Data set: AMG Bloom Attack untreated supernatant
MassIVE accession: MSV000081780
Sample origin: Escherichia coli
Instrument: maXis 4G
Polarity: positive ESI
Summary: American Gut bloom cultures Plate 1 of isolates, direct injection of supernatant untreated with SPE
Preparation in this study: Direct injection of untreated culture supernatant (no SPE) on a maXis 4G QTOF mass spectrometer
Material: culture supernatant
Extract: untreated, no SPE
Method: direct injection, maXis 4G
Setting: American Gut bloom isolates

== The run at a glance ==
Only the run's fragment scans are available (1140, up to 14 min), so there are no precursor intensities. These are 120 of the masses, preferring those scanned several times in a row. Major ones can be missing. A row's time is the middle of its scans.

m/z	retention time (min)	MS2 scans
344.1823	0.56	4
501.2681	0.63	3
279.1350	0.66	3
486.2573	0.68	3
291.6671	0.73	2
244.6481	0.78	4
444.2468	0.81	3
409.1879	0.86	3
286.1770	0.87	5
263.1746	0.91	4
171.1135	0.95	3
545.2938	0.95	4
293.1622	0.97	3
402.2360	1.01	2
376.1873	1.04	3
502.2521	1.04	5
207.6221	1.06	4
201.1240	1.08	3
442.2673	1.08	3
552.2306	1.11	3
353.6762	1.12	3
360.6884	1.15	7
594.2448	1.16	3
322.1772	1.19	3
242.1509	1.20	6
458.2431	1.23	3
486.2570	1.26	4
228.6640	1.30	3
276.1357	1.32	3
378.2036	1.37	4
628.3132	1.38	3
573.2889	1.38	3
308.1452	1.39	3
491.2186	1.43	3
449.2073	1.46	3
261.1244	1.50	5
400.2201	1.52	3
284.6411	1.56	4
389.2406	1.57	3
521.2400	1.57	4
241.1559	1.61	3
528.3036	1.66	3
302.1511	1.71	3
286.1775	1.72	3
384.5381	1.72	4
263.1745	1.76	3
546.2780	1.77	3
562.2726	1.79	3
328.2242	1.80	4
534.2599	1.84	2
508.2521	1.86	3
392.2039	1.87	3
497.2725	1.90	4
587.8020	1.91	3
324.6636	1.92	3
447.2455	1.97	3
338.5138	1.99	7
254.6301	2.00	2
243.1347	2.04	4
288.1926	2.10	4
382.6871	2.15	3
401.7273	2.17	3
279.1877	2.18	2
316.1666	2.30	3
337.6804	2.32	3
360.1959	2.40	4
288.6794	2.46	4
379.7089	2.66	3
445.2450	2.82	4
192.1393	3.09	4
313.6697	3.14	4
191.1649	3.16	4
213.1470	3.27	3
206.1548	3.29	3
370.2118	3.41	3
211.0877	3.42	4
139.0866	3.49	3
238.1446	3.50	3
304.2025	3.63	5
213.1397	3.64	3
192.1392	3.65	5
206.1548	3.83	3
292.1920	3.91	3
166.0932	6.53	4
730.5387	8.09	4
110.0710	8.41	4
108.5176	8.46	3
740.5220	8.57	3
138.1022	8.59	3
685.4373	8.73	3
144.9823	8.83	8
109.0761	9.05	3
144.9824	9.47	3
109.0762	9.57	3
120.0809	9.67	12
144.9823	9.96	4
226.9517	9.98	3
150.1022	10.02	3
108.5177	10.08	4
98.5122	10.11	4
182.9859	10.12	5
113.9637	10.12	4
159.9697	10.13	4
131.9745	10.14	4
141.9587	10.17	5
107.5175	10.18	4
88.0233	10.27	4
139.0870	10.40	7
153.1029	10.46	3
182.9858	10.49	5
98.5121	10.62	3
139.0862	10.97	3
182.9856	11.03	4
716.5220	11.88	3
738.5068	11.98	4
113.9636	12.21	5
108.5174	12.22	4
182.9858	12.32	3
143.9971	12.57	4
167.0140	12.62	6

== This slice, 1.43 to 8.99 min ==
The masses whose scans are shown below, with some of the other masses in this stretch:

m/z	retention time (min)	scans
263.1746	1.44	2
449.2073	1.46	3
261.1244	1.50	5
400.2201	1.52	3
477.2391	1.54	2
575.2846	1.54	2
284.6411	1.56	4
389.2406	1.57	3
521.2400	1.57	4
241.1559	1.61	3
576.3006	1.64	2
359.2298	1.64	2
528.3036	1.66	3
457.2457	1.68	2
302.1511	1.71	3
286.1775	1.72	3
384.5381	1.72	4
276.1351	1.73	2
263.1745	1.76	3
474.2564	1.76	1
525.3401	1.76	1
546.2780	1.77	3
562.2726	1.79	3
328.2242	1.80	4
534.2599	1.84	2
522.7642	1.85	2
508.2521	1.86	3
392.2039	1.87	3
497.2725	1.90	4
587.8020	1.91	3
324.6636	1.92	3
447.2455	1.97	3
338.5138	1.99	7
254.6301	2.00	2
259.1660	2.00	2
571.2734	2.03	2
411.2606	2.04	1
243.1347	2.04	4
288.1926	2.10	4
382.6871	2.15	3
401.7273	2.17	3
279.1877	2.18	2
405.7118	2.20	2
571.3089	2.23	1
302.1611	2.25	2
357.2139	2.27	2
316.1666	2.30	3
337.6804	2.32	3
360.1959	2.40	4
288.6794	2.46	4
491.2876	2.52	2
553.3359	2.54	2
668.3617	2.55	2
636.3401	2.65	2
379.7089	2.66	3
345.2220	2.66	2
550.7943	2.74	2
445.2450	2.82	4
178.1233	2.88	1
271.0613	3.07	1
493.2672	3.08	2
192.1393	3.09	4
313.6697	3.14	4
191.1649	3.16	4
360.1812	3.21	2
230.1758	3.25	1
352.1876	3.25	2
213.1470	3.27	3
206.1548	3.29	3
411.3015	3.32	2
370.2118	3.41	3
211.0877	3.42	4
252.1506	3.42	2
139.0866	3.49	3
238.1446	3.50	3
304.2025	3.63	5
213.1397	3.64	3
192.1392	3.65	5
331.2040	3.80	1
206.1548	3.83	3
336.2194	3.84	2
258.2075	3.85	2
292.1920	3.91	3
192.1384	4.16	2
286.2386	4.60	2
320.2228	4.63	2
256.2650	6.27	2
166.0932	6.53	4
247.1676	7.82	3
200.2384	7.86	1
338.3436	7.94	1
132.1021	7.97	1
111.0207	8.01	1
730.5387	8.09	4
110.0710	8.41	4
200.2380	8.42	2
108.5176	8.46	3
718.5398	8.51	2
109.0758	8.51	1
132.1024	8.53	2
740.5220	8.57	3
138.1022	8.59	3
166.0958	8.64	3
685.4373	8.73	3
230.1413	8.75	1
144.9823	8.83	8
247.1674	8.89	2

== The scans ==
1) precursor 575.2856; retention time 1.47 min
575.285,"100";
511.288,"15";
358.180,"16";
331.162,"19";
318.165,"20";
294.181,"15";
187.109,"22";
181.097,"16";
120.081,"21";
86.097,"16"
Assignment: [M+H]+ of C27H38N6O8; a weak lead is NC(=O)CCC(NC(=O)C1CCCN1C(=O)C1CCCN1C(=O)C(N)Cc1ccccc1)C(=O)NC(CO)C(=O)O or something close to it. Confidence 0.69. Likely class: Polypeptides. This scan alone may not settle the call.
Peak formulas, by exact mass: 86.097 = C5H12N+; 120.081 = C8H10N+; 181.097 = C9H13N2O2+; 187.109 = C8H15N2O3+; 294.181 = C15H24N3O3+; 331.162 = C13H23N4O6+; 358.180 = C24H24NO2+; 575.285 = C27H39N6O8+ precursor

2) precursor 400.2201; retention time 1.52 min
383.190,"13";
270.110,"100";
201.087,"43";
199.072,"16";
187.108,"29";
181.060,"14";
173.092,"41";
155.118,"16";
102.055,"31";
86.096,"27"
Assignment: C17H30N5O6+; most likely C17H29N5O6 as [M+H]+. No structure assigned. Confidence 0.86.
Peak formulas, by exact mass: 86.096 = C5H12N+; 102.055 = C4H8NO2+; 155.118 = C8H15N2O+; 173.092 = C7H13N2O3+; 181.060 = C8H9N2O3+; 187.108 = C8H15N2O3+; 199.072 = C8H11N2O4+; 201.087 = C8H13N2O4+; 270.110 = C11H16N3O5+

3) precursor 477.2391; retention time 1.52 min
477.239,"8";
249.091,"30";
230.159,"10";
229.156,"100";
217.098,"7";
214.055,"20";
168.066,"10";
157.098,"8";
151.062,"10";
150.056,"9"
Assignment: C20H37N4O7S+; most likely C20H36N4O7S as [M+H]+. No structure assigned. Confidence 0.90. Likely class: Polypeptides.
Chance of each structure for C20H36N4O7S [M+H]+: 0.08 CCC(C)C(NC(=O)C1CCCN1C(=O)C(CCS(C)=O)NC(=O)C(N)C(C)O)C(=O)O (in silico); 0.03 CC(C)CC(NC(=O)C1CCCN1C(=O)C(CCS(C)=O)NC(=O)C(N)C(C)O)C(=O)O (in silico); 0.89 not listed
Peak formulas, by exact mass: 150.056 = C8H8NO2+; 151.062 = C6H7N4O+; 157.098 = C7H13N2O2+; 168.066 = C8H10NO3+; 217.098 = C12H13N2O2+; 229.156 = C11H21N2O3+; 477.239 = C20H37N4O7S+ precursor

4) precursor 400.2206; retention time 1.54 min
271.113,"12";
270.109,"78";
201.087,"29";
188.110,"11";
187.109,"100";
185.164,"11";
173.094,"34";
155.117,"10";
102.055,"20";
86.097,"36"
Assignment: C17H30N5O6+; most likely C17H29N5O6 as [M+H]+. No structure assigned. Confidence 0.85.
Peak formulas, by exact mass: 86.097 = C5H12N+; 102.055 = C4H8NO2+; 173.094 = C7H13N2O3+; 185.164 = C10H21N2O+; 187.109 = C8H15N2O3+; 201.087 = C8H13N2O4+; 270.109 = C11H16N3O5+

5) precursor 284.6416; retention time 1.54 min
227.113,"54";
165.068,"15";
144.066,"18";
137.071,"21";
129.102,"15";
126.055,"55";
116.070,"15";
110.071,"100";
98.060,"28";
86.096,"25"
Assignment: No formula scored well. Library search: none.

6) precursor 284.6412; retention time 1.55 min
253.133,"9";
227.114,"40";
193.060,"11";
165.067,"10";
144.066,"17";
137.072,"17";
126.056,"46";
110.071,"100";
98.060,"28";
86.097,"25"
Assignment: No formula scored well. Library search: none.

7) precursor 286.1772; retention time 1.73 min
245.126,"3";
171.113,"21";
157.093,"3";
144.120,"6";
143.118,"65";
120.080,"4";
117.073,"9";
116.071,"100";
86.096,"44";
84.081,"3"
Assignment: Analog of Valylproline (CC(C)C(N)C(=O)N1CCCC1C(=O)O); mass difference +71.0371, +C3H5NO. 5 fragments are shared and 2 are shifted. Ion C13H24N3O4+, neutral C13H23N3O4. The formula is firmer than the structure.
Peak formulas, by exact mass: 84.081 = C5H10N+; 86.096 = C5H12N+; 116.071 = C5H10NO2+; 143.118 = C7H15N2O+

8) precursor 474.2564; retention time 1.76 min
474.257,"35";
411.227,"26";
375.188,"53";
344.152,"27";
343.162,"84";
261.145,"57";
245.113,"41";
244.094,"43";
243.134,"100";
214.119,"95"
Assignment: C20H36N5O8+; most likely C20H35N5O8 as [M+H]+. No structure assigned. Confidence 0.98.
Peak formulas, by exact mass: 214.119 = C9H16N3O3+; 243.134 = C11H19N2O4+; 244.094 = C9H14N3O5+; 245.113 = C10H17N2O5+; 261.145 = C11H21N2O5+; 343.162 = C14H23N4O6+; 375.188 = C15H27N4O7+ (C5H9NO lost); 411.227 = C19H31N4O6+ (CH5NO2 lost); 474.257 = C20H36N5O8+ precursor

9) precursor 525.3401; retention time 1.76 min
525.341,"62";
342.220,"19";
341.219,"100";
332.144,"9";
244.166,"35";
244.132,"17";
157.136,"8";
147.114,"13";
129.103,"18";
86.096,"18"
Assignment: C25H45N6O6+; most likely C25H44N6O6 as [M+H]+. No structure assigned. Confidence 0.94. Likely class: Polypeptides.
Chance of each structure for C25H44N6O6 [M+H]+: 0.15 CCC(C)C(NC(=O)C(C)N)C(=O)N1CCCC1C(=O)N1CCCC1C(=O)NC(CCCCN)C(=O)O (in silico); 0.09 CC(C)CC(NC(=O)C(C)N)C(=O)N1CCCC1C(=O)N1CCCC1C(=O)NC(CCCCN)C(=O)O (in silico); 0.76 not listed
Peak formulas, by exact mass: 86.096 = C5H12N+; 129.103 = C6H13N2O+; 147.114 = C6H15N2O2+; 244.166 = C11H22N3O3+; 341.219 = C16H29N4O4+; 525.341 = C25H45N6O6+ precursor

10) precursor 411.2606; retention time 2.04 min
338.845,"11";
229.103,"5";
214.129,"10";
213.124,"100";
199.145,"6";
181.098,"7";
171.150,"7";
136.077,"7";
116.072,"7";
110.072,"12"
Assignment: C20H35N4O5+; most likely C20H34N4O5 as [M+H]+. No structure assigned. Confidence 0.93. Likely class: Polypeptides.
Chance of each structure for C20H34N4O5 [M+H]+: 0.20 CC(C)C(N)C(=O)NC(C(=O)N1CCCC1C(=O)N1CCCC1C(=O)O)C(C)C; 0.80 not listed
Peak formulas, by exact mass: 110.072 = C5H8N3+; 116.072 = C5H10NO2+; 171.150 = C9H19N2O+; 181.098 = C9H13N2O2+; 199.145 = C10H19N2O2+; 213.124 = C10H17N2O3+

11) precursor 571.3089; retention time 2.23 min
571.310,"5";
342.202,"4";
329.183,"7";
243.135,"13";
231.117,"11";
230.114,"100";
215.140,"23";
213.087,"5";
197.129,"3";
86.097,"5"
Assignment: C25H43N6O9+; most likely C25H42N6O9 as [M+H]+. No structure assigned. Confidence 0.98. Likely class: Polypeptides.
Chance of each structure for C25H42N6O9 [M+H]+: 0.49 CCC(C)C(NC(=O)C(N)CCC(=O)O)C(=O)NC(C(=O)N1CCCC1C(=O)NC(CC(N)=O)C(=O)O)C(C)C; 0.51 not listed
Peak formulas, by exact mass: 86.097 = C5H12N+; 213.087 = C9H13N2O4+; 215.140 = C10H19N2O3+; 230.114 = C9H16N3O4+; 342.202 = C16H28N3O5+; 571.310 = C25H43N6O9+ precursor

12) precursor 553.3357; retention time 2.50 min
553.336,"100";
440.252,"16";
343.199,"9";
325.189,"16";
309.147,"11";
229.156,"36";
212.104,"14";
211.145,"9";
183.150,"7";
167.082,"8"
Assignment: C26H45N6O7+; most likely C26H44N6O7 as [M+H]+. No structure assigned. Confidence 0.99.
Peak formulas, by exact mass: 167.082 = C8H11N2O2+; 183.150 = C10H19N2O+; 211.145 = C11H19N2O2+; 212.104 = C9H14N3O3+; 229.156 = C11H21N2O3+; 309.147 = C15H21N2O5+; 325.189 = C15H25N4O4+; 343.199 = C15H27N4O5+; 440.252 = C20H34N5O6+; 553.336 = C26H45N6O7+ precursor

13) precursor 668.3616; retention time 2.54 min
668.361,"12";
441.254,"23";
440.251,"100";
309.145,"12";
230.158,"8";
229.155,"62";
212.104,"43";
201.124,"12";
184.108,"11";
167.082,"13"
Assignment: C30H50N7O10+; most likely C30H49N7O10 as [M+H]+. No structure assigned. Confidence 0.98.
Peak formulas, by exact mass: 167.082 = C8H11N2O2+; 184.108 = C8H14N3O2+; 201.124 = C9H17N2O3+; 212.104 = C9H14N3O3+; 229.155 = C11H21N2O3+; 668.361 = C30H50N7O10+ precursor

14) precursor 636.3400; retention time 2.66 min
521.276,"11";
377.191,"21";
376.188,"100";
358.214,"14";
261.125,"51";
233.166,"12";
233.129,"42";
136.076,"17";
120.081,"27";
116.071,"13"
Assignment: C34H46N5O7+; most likely C34H45N5O7 as [M+H]+. No structure assigned. Confidence 0.98.
Chance of each structure for C34H45N5O7 [M+H]+: 0.06 CC(C)CC(NC(=O)C(N)Cc1ccccc1)C(=O)N1CCCC1C(=O)NC(Cc1ccc(O)cc1)C(=O)N1CCCC1C(=O)O (in silico); 0.05 CCC(C)C(NC(=O)C(N)Cc1ccccc1)C(=O)N1CCCC1C(=O)NC(Cc1ccc(O)cc1)C(=O)N1CCCC1C(=O)O (in silico); 0.89 not listed
Peak formulas, by exact mass: 116.071 = C5H10NO2+; 120.081 = C8H10N+; 136.076 = C8H10NO+; 233.129 = C13H17N2O2+; 233.166 = C14H21N2O+; 261.125 = C14H17N2O3+; 358.214 = C20H28N3O3+; 376.188 = C19H26N3O5+; 521.276 = C29H37N4O5+

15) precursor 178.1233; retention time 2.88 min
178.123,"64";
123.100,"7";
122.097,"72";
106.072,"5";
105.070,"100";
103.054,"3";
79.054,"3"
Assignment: [M+H]+ of C11H15NO, probably N-Phenethylpropionamide, CCC(=O)NCCc1ccccc1. Confidence 0.76. Likely class: Benzene and substituted derivatives.
Chance of each structure for C11H15NO [M+H]+: 0.76 N-Phenethylpropionamide, CCC(=O)NCCc1ccccc1; 0.24 not listed
Peak formulas, by exact mass: 105.070 = C8H9+ (C3H7NO lost); 122.097 = C8H12N+ (C3H4O lost); 178.123 = C11H16NO+ precursor

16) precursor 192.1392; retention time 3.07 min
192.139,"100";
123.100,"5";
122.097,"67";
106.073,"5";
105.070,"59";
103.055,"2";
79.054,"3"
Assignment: C12H18NO+; most likely C12H17NO as [M+H]+. No structure assigned. Confidence 0.99.
Chance of each structure for C12H17NO [M+H]+: 0.24 N-Phenethylisobutyramide, CC(C)C(=O)NCCc1ccccc1; 0.13 C4 0 N-Acyl 2-phenylethylamine, CCCC(=O)NCCc1ccccc1; 0.63 not listed
Peak formulas, by exact mass: 105.070 = C8H9+ (C4H9NO lost); 122.097 = C8H12N+ (C4H6O lost); 192.139 = C12H18NO+ precursor

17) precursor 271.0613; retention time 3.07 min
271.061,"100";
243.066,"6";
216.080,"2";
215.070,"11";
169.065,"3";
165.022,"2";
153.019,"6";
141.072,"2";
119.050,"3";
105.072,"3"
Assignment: Composition C15H11O5+; not identified further. Confidence 1.00.
Peak formulas, by exact mass: 119.050 = C8H7O+; 153.019 = C7H5O4+; 169.065 = C12H9O+; 215.070 = C13H11O3+ (C2O2 lost); 243.066 = C14H11O4+ (CO lost); 271.061 = C15H11O5+ precursor

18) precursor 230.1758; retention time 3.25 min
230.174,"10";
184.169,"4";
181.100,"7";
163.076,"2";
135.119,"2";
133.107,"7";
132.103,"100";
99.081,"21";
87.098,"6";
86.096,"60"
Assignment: C12H24NO3+; most likely C12H23NO3 as [M+H]+. No structure assigned. Confidence 0.98.
Peak formulas, by exact mass: 86.096 = C5H12N+; 99.081 = C6H11O+; 132.103 = C6H14NO2+ (C6H10O lost); 184.169 = C11H22NO+ (CH2O2 lost); 230.174 = C12H24NO3+ precursor

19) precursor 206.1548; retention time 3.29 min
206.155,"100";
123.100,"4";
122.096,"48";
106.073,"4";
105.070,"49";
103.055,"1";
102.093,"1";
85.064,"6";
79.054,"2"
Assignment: Composition C13H20NO+; not identified further. Confidence 1.00. Likely class: Fatty Acyls.
Peak formulas, by exact mass: 79.054 = C6H7+; 85.064 = C5H9O+; 105.070 = C8H9+; 122.096 = C8H12N+ (C5H8O lost); 206.155 = C13H20NO+ precursor

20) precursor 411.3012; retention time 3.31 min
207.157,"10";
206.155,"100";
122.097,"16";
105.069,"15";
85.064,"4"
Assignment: C26H39N2O2+; most likely C13H19NO as [2M+H]+. No structure assigned. Another ion of the same compound would help confirm this. Confidence 0.77.
Peak formulas, by exact mass: 105.069 = C8H9+; 122.097 = C8H12N+; 206.155 = C13H20NO+

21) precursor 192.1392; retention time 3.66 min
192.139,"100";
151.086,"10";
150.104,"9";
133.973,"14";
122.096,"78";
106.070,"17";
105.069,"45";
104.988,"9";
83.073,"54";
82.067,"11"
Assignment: C12H18NO+; most likely C12H17NO as [M+H]+. No structure assigned. Confidence 0.98.
Chance of each structure for C12H17NO [M+H]+: 0.31 C4 0 N-Acyl 2-phenylethylamine, CCCC(=O)NCCc1ccccc1; 0.14 N-Phenethylisobutyramide, CC(C)C(=O)NCCc1ccccc1; 0.55 not listed
Peak formulas, by exact mass: 122.096 = C8H12N+ (C4H6O lost); 150.104 = C10H14O+•; 192.139 = C12H18NO+ precursor

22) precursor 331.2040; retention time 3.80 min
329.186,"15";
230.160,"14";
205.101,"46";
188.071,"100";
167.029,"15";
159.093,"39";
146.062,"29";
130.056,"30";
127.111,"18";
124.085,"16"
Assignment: [M+H]+ of C19H26N2O3; a weak lead is Trp-C8:0, CCCCCCCC(=O)NC(Cc1c[nH]c2ccccc12)C(=O)O or something close to it. Confidence 0.60.
Chance of each structure for C19H26N2O3 [M+H]+: 0.18 Trp-C8:0, CCCCCCCC(=O)NC(Cc1c[nH]c2ccccc12)C(=O)O; 0.82 not listed
Peak formulas, by exact mass: 127.111 = C8H15O+; 159.093 = C10H11N2+; 188.071 = C11H10NO2+; 205.101 = C16H13+

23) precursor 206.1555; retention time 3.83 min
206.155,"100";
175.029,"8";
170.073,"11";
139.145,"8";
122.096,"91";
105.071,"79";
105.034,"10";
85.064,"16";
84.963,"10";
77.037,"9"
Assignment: C13H20NO+; most likely C13H19NO as [M+H]+. No structure assigned. This scan alone may not settle the call. Confidence 0.92.
Chance of each structure for C13H19NO [M+H]+: 0.35 N-(2-phenylethyl)pentanamide, CCCCC(=O)NCCc1ccccc1; 0.22 3-methyl-n-(2-phenylethyl)butanamide, CC(C)CC(=O)NCCc1ccccc1; 0.43 not listed
Peak formulas, by exact mass: 85.064 = C5H9O+; 105.034 = C7H5O+; 105.071 = C8H9+; 122.096 = C8H12N+ (C5H8O lost); 206.155 = C13H20NO+ precursor

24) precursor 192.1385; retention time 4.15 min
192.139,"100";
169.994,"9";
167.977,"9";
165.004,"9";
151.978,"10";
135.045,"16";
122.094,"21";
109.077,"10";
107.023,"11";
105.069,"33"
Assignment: Ion formula probably C12H18NO+.

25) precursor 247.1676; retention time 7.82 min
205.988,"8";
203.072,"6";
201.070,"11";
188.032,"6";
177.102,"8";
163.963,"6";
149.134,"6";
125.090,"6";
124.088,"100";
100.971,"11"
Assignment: Composition C12H19N6+; not identified further. This scan alone may not settle the call. Confidence 0.96.
Peak formulas, by exact mass: 124.088 = C6H10N3+

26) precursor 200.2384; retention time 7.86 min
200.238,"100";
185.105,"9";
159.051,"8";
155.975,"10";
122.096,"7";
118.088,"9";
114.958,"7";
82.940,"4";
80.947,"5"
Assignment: Ion formula probably C13H30N+.

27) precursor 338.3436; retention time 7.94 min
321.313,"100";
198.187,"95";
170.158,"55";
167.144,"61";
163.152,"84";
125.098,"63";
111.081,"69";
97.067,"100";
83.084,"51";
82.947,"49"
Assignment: By mass alone: 167.144 C11H19O+, 111.081 C7H11O+. No formula scored well. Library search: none.

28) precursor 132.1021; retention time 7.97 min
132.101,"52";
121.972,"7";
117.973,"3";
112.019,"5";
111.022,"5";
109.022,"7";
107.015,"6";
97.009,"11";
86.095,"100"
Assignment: Composition C6H14NO2+; not identified further. This scan alone may not settle the call.

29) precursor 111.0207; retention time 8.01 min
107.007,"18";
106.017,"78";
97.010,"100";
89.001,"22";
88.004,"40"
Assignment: Ion formula probably C2H8O3P+.

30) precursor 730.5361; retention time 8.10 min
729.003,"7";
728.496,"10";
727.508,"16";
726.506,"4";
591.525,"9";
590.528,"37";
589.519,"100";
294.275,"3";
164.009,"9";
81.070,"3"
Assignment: C40H77NO8P+; most likely C40H76NO8P as [M+H]+. No structure assigned. Confidence 0.98. Likely class: Glycerophospholipids.
Peak formulas, by exact mass: 589.519 = C38H69O4+; 590.528 = C34H73NO4P+

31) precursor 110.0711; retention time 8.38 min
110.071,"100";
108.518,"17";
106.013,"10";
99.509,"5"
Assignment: Composition C5H8N3+; not identified further. This scan alone may not settle the call.

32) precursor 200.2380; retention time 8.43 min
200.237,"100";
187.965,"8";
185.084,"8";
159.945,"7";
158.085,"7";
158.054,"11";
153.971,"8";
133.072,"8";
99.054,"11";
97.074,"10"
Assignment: Ion formula probably C13H30N+.

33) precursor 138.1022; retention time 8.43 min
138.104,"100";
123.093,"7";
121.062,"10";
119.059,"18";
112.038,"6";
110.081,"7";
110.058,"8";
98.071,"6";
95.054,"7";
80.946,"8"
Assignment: Ion formula probably C7H12N3+. This scan alone may not settle the call.

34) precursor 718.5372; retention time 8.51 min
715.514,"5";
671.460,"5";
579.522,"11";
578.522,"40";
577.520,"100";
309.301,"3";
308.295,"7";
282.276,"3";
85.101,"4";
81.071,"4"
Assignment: PE 34:1, C39H76NO8P, [M+H]+; phosphatidylethanolamine by its class-specific fragments.
Peak formulas, by exact mass: 81.071 = C6H9+; 308.295 = C20H38NO+; 577.520 = C37H69O4+

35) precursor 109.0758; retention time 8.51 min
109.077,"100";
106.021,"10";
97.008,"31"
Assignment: Ion formula probably C6H9N2+. This scan alone may not settle the call.

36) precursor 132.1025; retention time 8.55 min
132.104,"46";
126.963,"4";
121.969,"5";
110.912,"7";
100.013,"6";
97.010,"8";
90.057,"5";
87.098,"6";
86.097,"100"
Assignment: C6H14NO2+; most likely C6H13NO2 as [M+H]+. No structure assigned. Confidence 0.86. Likely class: Carboxylic acids and derivatives. This scan alone may not settle the call.
Chance of each structure for C6H13NO2 [M+H]+: 0.27 Leucine, CC(C)CC(N)C(=O)O; 0.73 not listed
Peak formulas, by exact mass: 86.097 = C5H12N+ (CH2O2 lost); 132.104 = C6H14NO2+ precursor

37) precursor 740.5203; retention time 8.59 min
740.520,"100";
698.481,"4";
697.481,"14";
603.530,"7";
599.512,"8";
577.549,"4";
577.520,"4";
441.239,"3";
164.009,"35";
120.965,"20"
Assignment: Appears at about the same time as scan 34, and the two masses fit one molecule, C39H76NO8P, as [M+H]+ there and [M+Na]+ here. So this ion is probably C39H76NNaO8P+.
Peak formulas, by exact mass: 164.009 = C2H8NNaO4P+; 441.239 = C21H39NaO6P+; 599.512 = C34H73NaO4P+; 603.530 = C37H72NaO4+; 697.481 = C37H71NaO8P+ (C2H5N lost); 740.520 = C39H76NNaO8P+ precursor

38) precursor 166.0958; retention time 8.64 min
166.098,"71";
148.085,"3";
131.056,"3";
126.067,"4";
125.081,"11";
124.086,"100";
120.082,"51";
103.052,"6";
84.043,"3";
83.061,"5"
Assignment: Neutral losses: C2H2O to 124.086. By mass alone: 83.061 C4H7N2+. No formula scored well. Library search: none.

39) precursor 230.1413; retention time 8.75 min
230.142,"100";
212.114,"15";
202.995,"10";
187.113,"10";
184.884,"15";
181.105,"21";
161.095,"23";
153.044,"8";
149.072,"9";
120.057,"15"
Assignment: Ion formula probably C12H16N5+. Another ion of the same compound would help confirm this.

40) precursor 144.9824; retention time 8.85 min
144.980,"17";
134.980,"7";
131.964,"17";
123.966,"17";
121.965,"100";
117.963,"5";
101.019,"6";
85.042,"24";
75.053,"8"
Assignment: Composition C2H7ClO3P+; not identified further. This scan alone may not settle the call. Some main peaks are unassigned, so the spectrum may be mixed.

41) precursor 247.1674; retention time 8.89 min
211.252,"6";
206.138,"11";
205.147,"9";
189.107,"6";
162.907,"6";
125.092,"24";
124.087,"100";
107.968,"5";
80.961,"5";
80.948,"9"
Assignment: Composition C12H19N6+; not identified further. This scan alone may not settle the call. Confidence 0.96.
Peak formulas, by exact mass: 124.087 = C6H10N3+

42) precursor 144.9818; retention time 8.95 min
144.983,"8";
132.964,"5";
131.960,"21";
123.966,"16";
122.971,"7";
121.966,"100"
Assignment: Reads as inorganic or metal-containing ion. Confidence 0.80.

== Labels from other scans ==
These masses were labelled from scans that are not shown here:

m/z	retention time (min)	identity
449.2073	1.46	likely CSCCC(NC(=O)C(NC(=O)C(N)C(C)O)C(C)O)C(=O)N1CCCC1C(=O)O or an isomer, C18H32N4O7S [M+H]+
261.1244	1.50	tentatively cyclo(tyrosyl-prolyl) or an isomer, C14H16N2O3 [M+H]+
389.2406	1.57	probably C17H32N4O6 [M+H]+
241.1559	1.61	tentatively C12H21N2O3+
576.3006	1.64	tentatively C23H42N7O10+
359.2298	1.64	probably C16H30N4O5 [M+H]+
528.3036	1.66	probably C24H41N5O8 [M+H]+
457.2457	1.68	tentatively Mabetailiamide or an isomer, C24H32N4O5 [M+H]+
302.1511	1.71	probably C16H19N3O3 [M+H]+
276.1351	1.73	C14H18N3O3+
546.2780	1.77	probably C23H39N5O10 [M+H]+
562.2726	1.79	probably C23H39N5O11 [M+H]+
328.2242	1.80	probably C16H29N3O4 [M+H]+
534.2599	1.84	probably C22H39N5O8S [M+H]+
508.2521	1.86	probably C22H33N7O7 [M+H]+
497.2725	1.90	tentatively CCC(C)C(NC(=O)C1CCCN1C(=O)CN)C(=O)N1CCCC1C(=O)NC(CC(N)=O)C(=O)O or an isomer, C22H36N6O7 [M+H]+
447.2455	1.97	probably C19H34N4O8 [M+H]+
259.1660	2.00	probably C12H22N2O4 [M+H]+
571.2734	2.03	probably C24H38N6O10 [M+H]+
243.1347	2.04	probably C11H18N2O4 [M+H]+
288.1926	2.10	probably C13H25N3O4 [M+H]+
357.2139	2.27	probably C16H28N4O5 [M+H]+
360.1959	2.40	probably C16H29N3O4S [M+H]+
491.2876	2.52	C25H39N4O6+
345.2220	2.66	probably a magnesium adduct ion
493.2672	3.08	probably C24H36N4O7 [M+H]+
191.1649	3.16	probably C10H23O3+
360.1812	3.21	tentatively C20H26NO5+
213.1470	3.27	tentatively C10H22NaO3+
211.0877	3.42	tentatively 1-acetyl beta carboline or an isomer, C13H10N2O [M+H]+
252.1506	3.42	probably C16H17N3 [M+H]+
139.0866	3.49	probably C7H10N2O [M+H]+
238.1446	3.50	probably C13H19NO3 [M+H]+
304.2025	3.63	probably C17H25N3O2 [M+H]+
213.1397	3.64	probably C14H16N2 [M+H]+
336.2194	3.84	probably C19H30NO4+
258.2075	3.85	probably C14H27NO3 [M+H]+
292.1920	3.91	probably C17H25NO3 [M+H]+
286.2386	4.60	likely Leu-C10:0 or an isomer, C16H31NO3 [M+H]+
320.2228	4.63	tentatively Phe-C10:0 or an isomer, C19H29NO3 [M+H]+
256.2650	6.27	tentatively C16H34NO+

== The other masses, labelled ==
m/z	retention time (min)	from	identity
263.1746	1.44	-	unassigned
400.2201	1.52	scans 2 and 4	probably C17H29N5O6 [M+H]+
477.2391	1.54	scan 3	probably C20H36N4O7S [M+H]+
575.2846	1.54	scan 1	tentatively NC(=O)CCC(NC(=O)C1CCCN1C(=O)C1CCCN1C(=O)C(N)Cc1ccccc1)C(=O)NC(CO)C(=O)O or an isomer, C27H38N6O8 [M+H]+
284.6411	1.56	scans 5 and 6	unassigned
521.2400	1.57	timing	probably [2M+H]+ of the molecule that gives 261.1244 (tentatively cyclo(tyrosyl-prolyl) or an isomer)
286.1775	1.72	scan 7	C13H24N3O4+
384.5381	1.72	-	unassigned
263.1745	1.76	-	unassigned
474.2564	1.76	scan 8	probably C20H35N5O8 [M+H]+
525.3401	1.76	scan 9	probably C25H44N6O6 [M+H]+
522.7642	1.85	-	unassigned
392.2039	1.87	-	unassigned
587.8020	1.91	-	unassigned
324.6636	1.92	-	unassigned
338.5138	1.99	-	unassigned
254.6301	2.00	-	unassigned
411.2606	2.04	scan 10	probably C20H34N4O5 [M+H]+
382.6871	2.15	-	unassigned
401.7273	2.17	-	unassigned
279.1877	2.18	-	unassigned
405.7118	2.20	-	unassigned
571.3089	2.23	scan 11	probably C25H42N6O9 [M+H]+
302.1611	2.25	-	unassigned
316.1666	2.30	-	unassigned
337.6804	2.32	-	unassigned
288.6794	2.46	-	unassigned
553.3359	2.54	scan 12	probably C26H44N6O7 [M+H]+
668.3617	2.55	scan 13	probably C30H49N7O10 [M+H]+
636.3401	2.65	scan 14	probably C34H45N5O7 [M+H]+
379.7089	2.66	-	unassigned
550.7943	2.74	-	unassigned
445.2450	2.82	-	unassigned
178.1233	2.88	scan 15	likely N-Phenethylpropionamide, C11H15NO [M+H]+
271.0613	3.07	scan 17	C15H11O5+
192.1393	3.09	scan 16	probably C12H17NO [M+H]+
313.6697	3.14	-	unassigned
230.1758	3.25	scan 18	probably C12H23NO3 [M+H]+
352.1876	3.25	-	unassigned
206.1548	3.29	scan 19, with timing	probably [M+H]+ of the molecule that gives 411.3015 (C13H19NO)
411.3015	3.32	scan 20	probably C13H19NO [2M+H]+
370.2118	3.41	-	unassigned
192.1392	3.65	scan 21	probably C12H17NO [M+H]+
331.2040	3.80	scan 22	tentatively Trp-C8:0 or an isomer, C19H26N2O3 [M+H]+
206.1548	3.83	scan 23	probably C13H19NO [M+H]+
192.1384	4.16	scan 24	tentatively C12H18NO+
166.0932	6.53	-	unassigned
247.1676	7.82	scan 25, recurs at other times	probably C12H19N6+ (perhaps background, or a peak's tail)
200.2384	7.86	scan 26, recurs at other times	tentatively C13H30N+ (perhaps background, or a peak's tail)
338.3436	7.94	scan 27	unassigned
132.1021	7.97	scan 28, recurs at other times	probably C6H14NO2+ (perhaps background, or a peak's tail)
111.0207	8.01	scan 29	tentatively C2H8O3P+
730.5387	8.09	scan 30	probably C40H76NO8P [M+H]+
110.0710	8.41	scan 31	probably C5H8N3+
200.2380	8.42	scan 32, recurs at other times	tentatively C13H30N+ (perhaps background, or a peak's tail)
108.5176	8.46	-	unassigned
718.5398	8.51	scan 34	PE 34:1, C39H76NO8P [M+H]+
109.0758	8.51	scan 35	tentatively C6H9N2+
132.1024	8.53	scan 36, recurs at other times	probably C6H13NO2 [M+H]+ (perhaps background, or a peak's tail)
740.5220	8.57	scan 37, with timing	probably [M+Na]+ of the molecule that gives 718.5398 (PE 34:1)
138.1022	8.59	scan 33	tentatively C7H12N3+
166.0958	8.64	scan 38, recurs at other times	unassigned (perhaps background, or a peak's tail)
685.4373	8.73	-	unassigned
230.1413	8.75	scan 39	tentatively C12H16N5+
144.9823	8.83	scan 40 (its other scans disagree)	probably C2H7ClO3P+ (the spectrum may be mixed)
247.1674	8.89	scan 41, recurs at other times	probably C12H19N6+ (perhaps background, or a peak's tail)

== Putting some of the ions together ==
- At 1.50 min, 2 masses probably come from one molecule, tentatively cyclo(tyrosyl-prolyl) or an isomer (C14H16N2O3): 261.1244 [M+H]+ and 521.2400 [2M+H]+.
- At 3.32 min, 2 masses probably come from one molecule, C13H19NO: 411.3015 [2M+H]+ and 206.1548 [M+H]+.
- At 8.51 min, 2 masses probably come from one molecule, PE 34:1 (C39H76NO8P): 718.5398 [M+H]+ and 740.5220 [M+Na]+.